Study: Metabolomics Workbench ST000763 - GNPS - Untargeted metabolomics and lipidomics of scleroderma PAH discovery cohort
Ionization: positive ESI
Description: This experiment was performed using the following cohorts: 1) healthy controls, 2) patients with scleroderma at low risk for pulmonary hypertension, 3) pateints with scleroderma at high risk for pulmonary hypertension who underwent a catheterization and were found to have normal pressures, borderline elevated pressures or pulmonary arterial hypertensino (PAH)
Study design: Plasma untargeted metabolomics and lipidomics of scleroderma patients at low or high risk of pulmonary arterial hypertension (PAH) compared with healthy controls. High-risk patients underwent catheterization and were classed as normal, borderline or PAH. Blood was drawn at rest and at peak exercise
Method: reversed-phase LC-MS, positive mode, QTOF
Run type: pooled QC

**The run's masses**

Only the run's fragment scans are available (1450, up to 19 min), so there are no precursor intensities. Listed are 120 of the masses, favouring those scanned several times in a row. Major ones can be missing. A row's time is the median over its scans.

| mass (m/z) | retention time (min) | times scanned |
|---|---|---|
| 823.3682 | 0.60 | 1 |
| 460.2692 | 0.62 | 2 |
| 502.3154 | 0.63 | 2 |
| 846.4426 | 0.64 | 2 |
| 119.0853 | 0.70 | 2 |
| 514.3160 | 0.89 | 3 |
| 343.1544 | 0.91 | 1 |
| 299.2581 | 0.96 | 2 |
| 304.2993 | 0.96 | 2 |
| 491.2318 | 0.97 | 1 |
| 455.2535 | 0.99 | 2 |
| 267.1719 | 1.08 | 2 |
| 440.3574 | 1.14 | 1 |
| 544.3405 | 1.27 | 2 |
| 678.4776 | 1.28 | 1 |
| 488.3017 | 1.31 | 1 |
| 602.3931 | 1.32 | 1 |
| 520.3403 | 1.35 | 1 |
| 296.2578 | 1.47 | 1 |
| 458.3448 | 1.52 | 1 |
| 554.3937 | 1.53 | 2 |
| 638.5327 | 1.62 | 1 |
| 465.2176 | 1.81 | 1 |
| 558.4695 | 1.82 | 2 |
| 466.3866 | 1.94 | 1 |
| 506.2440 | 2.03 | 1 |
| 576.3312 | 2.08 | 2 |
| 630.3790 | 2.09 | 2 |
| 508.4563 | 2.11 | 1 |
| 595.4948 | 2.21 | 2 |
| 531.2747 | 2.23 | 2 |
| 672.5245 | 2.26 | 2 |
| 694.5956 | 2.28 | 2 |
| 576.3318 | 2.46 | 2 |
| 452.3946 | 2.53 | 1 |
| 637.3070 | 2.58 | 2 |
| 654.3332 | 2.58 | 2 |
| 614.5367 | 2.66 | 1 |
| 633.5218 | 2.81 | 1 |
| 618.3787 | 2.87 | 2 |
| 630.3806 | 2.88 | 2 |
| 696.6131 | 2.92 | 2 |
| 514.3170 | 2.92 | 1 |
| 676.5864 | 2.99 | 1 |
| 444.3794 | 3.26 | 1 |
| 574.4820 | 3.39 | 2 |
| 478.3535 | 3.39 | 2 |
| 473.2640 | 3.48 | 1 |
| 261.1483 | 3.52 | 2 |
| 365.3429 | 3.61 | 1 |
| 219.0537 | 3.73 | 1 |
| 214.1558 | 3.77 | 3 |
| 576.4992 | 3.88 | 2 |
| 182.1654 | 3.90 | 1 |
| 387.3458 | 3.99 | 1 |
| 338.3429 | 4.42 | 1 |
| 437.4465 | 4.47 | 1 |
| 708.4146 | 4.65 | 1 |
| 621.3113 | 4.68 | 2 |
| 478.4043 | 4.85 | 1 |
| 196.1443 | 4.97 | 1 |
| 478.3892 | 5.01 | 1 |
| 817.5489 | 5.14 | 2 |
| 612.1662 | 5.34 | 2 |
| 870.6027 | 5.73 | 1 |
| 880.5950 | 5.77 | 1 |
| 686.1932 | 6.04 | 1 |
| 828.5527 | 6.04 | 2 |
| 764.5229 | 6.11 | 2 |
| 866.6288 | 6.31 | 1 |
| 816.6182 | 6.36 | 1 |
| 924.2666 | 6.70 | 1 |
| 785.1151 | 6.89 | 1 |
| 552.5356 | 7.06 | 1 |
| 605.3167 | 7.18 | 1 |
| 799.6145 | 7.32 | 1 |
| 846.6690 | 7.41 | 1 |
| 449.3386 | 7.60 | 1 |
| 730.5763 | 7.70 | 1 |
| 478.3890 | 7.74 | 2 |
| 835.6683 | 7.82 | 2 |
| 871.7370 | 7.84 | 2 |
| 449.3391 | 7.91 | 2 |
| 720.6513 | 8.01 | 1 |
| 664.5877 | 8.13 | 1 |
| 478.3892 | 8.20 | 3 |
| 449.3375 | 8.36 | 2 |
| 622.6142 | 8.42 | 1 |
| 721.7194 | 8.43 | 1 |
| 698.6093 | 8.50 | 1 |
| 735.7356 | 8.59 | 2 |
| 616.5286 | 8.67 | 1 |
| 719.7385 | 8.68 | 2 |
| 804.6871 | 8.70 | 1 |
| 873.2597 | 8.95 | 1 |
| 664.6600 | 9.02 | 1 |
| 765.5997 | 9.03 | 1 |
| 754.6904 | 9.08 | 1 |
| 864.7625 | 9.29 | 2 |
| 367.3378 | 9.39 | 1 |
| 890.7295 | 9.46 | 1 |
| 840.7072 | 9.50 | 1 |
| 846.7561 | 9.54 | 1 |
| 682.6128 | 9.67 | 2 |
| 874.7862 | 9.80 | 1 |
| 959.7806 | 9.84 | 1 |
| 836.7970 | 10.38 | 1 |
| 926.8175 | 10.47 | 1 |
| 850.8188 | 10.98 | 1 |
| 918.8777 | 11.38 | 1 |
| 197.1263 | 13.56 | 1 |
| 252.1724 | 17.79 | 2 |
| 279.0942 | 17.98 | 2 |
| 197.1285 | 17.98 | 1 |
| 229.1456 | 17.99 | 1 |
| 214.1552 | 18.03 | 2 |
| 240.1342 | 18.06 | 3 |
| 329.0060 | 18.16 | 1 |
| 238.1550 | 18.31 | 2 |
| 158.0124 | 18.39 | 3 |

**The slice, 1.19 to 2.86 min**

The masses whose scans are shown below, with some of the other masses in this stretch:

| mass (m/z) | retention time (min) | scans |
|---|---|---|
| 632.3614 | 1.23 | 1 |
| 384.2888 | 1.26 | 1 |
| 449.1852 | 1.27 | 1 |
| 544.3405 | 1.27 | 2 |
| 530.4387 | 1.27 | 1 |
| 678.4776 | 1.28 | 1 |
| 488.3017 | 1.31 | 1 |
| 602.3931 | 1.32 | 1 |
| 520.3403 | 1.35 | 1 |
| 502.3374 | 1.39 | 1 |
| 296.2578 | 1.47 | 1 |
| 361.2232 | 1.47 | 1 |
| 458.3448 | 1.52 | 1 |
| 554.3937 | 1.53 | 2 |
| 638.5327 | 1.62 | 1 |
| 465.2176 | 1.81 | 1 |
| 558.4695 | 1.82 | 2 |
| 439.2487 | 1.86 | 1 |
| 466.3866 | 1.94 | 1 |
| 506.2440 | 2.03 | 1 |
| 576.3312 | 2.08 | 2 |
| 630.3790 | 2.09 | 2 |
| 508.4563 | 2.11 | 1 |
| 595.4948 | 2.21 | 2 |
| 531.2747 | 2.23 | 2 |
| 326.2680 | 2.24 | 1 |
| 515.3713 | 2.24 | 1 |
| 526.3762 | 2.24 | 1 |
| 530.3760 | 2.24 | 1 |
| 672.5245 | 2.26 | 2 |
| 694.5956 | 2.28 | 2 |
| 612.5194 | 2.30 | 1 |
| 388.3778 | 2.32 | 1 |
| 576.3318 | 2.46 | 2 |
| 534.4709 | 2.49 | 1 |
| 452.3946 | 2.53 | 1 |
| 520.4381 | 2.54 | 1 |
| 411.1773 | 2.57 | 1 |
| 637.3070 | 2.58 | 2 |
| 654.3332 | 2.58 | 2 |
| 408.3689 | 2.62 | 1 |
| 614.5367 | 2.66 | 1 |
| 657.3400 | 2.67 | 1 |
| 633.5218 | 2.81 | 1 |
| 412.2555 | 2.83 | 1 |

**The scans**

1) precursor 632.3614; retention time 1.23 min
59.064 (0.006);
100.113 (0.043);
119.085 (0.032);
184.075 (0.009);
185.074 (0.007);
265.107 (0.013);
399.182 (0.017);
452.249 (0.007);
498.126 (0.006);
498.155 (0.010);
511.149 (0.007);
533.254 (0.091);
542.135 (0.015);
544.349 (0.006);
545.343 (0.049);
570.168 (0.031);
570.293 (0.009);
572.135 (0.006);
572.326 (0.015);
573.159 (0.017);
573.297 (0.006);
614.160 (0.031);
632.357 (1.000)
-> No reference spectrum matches. Formula: undetermined. Small ions: 119.085 C9H11+, 100.113 C6H14N+.

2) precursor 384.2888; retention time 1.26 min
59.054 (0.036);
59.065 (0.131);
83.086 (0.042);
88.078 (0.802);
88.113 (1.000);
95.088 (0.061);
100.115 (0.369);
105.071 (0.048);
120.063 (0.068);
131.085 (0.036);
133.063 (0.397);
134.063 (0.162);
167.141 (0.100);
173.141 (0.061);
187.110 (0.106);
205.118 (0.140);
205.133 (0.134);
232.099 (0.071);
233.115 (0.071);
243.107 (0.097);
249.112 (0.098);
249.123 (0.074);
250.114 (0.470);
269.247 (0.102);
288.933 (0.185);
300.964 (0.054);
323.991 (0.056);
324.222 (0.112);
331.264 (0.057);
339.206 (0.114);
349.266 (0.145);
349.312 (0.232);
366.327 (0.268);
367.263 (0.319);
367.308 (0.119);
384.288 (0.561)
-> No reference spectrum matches. Formula: undetermined. Neutral losses: NH3 to 367.263. Small ions: 88.113 C5H14N+.

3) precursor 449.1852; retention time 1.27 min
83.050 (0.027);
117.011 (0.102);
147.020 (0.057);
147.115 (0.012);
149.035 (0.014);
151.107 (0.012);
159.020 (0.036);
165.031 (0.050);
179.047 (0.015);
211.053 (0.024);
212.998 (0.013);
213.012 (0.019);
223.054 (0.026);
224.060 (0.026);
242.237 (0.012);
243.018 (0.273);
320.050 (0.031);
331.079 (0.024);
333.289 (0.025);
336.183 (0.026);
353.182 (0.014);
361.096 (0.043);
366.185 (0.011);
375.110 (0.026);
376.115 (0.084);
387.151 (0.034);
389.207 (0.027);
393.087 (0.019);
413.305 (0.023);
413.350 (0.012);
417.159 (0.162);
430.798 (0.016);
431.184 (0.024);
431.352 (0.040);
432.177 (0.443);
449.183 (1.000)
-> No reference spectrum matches. Formula: undetermined. Neutral losses: CH4O to 417.159. Small ions: 83.050 C5H7O+.

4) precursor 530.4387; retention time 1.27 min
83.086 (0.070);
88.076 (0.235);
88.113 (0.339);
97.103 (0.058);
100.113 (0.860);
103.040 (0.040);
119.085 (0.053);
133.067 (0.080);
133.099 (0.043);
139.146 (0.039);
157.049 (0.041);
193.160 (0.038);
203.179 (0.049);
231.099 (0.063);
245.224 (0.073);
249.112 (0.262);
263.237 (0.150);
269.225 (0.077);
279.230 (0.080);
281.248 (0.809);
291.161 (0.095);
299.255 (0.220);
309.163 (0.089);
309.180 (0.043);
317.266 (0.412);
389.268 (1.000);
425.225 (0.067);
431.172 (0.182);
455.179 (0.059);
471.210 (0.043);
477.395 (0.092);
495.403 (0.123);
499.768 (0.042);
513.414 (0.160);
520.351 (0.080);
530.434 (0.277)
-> Tentative composition C30H60NO6+. This scan alone may not settle the call.

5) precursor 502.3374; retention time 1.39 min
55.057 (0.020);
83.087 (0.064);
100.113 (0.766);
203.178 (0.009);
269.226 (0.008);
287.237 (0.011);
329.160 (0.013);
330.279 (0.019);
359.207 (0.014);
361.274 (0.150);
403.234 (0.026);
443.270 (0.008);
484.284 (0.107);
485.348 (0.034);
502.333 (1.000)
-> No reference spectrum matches. Ranked ion formulas (unconfirmed): C26H48NO8+ 0.52. Assuming C26H48NO8+: fragment formulas: 361.274 C23H37O3+, 100.113 C6H14N+.

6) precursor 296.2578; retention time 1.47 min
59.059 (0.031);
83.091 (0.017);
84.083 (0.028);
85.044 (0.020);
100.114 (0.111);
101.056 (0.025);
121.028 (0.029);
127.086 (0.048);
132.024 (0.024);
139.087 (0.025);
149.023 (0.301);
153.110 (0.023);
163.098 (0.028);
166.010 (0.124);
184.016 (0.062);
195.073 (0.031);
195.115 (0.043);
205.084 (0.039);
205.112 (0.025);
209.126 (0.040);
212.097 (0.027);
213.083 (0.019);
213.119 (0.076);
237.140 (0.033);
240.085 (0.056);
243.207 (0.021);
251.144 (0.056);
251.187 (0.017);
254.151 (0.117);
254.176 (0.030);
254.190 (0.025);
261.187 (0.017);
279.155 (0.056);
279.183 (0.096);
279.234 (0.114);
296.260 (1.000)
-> Tentative composition C18H34NO2+.

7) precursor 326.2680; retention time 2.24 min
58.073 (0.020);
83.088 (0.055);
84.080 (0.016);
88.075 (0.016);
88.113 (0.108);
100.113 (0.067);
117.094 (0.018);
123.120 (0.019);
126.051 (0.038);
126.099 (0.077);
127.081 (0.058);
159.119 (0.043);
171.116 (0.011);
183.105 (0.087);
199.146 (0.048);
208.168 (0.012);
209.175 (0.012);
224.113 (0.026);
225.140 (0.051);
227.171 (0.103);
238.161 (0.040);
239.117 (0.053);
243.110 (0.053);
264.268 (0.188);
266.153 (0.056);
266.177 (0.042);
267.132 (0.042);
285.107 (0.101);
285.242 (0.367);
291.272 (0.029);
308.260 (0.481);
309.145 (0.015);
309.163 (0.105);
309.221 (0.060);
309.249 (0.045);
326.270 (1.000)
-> Tentative composition C19H36NO3+.
Peak assignments:
326.270 precursor
308.260 C19H34NO2+ (H2O lost)
285.242 C17H33O3+ (C2H3N lost)
264.268 C18H34N+ (CH2O3 lost)
88.113 C5H14N+

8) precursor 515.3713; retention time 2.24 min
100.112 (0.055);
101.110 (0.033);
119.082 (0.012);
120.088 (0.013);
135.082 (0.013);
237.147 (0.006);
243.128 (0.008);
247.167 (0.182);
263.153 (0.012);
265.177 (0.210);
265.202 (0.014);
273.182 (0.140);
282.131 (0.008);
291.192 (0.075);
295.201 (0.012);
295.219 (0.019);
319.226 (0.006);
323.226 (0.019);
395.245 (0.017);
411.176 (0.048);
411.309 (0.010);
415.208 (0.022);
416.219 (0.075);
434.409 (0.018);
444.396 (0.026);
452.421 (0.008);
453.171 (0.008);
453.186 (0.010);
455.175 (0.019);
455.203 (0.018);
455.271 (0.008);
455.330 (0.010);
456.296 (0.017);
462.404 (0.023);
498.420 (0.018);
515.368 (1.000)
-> Tentative composition C30H52NaO5+.
Peak assignments:
515.368 precursor
291.192 C16H28NaO3+
273.182 C16H26NaO2+
265.202 C13H29O5+
265.177 C14H26NaO3+
247.167 C14H24NaO2+

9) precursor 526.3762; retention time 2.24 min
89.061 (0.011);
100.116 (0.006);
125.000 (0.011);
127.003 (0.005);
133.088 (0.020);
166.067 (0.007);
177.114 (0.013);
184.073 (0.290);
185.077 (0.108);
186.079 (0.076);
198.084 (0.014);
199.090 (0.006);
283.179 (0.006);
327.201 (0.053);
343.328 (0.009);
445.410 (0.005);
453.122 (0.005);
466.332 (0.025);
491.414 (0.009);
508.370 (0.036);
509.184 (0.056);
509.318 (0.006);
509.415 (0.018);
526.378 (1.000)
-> Tentative composition C26H55NO7P+. What was isolated is the M+2 isotope of that ion.

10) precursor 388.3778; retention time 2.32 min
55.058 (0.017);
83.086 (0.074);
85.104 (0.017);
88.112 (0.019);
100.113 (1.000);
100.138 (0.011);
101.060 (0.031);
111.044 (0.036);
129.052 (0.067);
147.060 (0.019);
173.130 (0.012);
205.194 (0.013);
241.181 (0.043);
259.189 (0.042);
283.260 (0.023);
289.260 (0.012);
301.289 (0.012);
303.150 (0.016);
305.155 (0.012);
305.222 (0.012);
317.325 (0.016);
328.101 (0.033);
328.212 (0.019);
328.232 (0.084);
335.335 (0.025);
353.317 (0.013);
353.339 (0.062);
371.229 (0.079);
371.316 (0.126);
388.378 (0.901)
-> Tentative composition C23H50NO3+.
Peak assignments:
388.378 precursor
100.113 C6H14N+
83.086 C6H11+

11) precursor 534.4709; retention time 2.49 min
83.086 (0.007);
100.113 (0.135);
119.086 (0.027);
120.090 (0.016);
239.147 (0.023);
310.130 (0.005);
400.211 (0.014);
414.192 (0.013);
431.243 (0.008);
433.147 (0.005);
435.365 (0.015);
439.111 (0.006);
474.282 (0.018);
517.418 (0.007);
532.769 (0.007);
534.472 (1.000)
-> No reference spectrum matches. Ranked ion formulas (unconfirmed): C34H64NOS+ 0.09. Small ions: 119.086 C9H11+, 100.113 C6H14N+, 83.086 C6H11+.

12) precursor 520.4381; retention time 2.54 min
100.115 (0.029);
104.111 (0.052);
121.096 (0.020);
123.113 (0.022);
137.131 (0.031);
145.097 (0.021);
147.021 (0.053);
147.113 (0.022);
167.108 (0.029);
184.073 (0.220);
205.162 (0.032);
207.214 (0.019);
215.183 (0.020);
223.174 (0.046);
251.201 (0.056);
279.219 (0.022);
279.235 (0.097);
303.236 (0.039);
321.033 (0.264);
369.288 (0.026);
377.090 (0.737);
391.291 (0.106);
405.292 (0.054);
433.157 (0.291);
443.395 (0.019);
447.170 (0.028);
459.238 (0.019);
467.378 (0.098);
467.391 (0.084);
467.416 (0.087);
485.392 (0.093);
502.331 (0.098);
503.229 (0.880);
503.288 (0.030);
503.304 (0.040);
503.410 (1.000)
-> Tentative composition C32H58NO4+.

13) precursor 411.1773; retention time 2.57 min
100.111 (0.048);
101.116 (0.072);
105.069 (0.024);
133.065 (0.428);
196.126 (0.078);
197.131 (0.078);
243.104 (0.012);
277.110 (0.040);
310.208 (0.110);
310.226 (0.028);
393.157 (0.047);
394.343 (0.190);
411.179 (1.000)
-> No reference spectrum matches. Formula: undetermined. Small ions: 105.069 C8H9+, 100.111 C6H14N+.

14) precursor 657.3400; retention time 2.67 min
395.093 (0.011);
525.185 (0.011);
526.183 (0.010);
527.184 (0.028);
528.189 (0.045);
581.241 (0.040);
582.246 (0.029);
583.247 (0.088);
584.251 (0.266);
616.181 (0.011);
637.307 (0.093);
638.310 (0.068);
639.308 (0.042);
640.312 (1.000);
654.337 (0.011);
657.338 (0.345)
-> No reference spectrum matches. Formula: undetermined. Neutral losses: NH3 to 640.312.

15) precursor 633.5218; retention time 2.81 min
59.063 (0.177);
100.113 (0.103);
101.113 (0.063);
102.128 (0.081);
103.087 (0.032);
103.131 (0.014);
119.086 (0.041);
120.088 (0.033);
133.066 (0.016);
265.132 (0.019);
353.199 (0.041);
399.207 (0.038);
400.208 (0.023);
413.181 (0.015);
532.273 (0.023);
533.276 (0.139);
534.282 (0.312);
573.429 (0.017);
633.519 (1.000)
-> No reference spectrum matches. Formula: undetermined. Small ions: 119.086 C9H11+, 103.087 C4H11N2O+, 102.128 C6H16N+, 100.113 C6H14N+.

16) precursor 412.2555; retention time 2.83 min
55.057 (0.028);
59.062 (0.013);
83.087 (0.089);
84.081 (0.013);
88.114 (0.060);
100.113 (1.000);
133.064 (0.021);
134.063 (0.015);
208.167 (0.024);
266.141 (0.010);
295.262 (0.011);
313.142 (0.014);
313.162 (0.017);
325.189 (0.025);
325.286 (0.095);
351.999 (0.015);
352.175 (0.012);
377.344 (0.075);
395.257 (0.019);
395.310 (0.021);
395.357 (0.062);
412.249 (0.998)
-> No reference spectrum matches. Formula: undetermined. Small ions: 100.113 C6H14N+, 83.087 C6H11+.

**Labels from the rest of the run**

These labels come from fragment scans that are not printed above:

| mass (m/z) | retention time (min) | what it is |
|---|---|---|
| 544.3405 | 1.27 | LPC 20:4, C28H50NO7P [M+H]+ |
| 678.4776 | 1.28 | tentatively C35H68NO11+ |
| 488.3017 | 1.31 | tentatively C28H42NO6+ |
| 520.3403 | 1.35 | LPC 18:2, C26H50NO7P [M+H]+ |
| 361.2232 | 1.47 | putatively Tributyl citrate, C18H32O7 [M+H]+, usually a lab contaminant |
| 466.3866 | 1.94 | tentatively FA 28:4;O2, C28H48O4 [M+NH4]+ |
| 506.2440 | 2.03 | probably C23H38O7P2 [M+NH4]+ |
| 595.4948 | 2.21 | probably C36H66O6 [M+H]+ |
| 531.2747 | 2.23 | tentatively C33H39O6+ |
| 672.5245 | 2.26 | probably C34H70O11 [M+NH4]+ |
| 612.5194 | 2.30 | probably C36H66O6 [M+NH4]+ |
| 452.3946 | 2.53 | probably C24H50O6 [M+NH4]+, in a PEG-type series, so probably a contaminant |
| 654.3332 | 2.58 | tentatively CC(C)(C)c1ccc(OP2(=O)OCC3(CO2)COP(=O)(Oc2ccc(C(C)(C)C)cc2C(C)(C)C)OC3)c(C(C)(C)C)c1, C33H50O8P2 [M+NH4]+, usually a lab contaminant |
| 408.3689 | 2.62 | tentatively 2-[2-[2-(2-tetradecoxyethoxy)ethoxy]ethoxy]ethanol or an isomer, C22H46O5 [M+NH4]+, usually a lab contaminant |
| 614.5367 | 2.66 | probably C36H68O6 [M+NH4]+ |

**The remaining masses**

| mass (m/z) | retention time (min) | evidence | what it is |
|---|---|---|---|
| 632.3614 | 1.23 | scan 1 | unknown |
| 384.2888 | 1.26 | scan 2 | unknown |
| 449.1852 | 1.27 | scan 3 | unknown |
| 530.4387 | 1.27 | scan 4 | tentatively C30H60NO6+ |
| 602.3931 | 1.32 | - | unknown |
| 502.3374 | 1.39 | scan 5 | unknown |
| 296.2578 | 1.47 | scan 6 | tentatively C18H34NO2+ |
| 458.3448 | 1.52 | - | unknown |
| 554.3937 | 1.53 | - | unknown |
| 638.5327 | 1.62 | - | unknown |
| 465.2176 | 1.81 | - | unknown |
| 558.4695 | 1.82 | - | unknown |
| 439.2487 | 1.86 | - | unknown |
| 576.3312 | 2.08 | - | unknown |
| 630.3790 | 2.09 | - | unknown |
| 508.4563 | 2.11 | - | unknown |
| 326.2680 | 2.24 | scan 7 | tentatively C19H36NO3+ |
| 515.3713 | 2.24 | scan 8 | tentatively C30H52NaO5+ |
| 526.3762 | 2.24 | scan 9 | perhaps an isotope peak of C26H55NO7P+ |
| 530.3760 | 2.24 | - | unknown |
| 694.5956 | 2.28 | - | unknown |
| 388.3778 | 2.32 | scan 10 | tentatively C23H50NO3+ |
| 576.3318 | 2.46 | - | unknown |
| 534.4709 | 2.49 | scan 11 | unknown |
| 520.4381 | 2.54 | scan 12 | tentatively C32H58NO4+ |
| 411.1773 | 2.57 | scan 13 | unknown |
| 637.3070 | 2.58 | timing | probably [M+H]+ of the molecule that gives 654.3332 (C33H50O8P2), usually a lab contaminant |
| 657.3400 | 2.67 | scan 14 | unknown |
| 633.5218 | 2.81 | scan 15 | unknown |
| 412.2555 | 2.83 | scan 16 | unknown |

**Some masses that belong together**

- At 2.58 min, 2 masses probably come from one molecule, tentatively CC(C)(C)c1ccc(OP2(=O)OCC3(CO2)COP(=O)(Oc2ccc(C(C)(C)C)cc2C(C)(C)C)OC3)c(C(C)(C)C)c1 (C33H50O8P2), usually a lab contaminant: 654.3332 [M+NH4]+ and 637.3070 [M+H]+.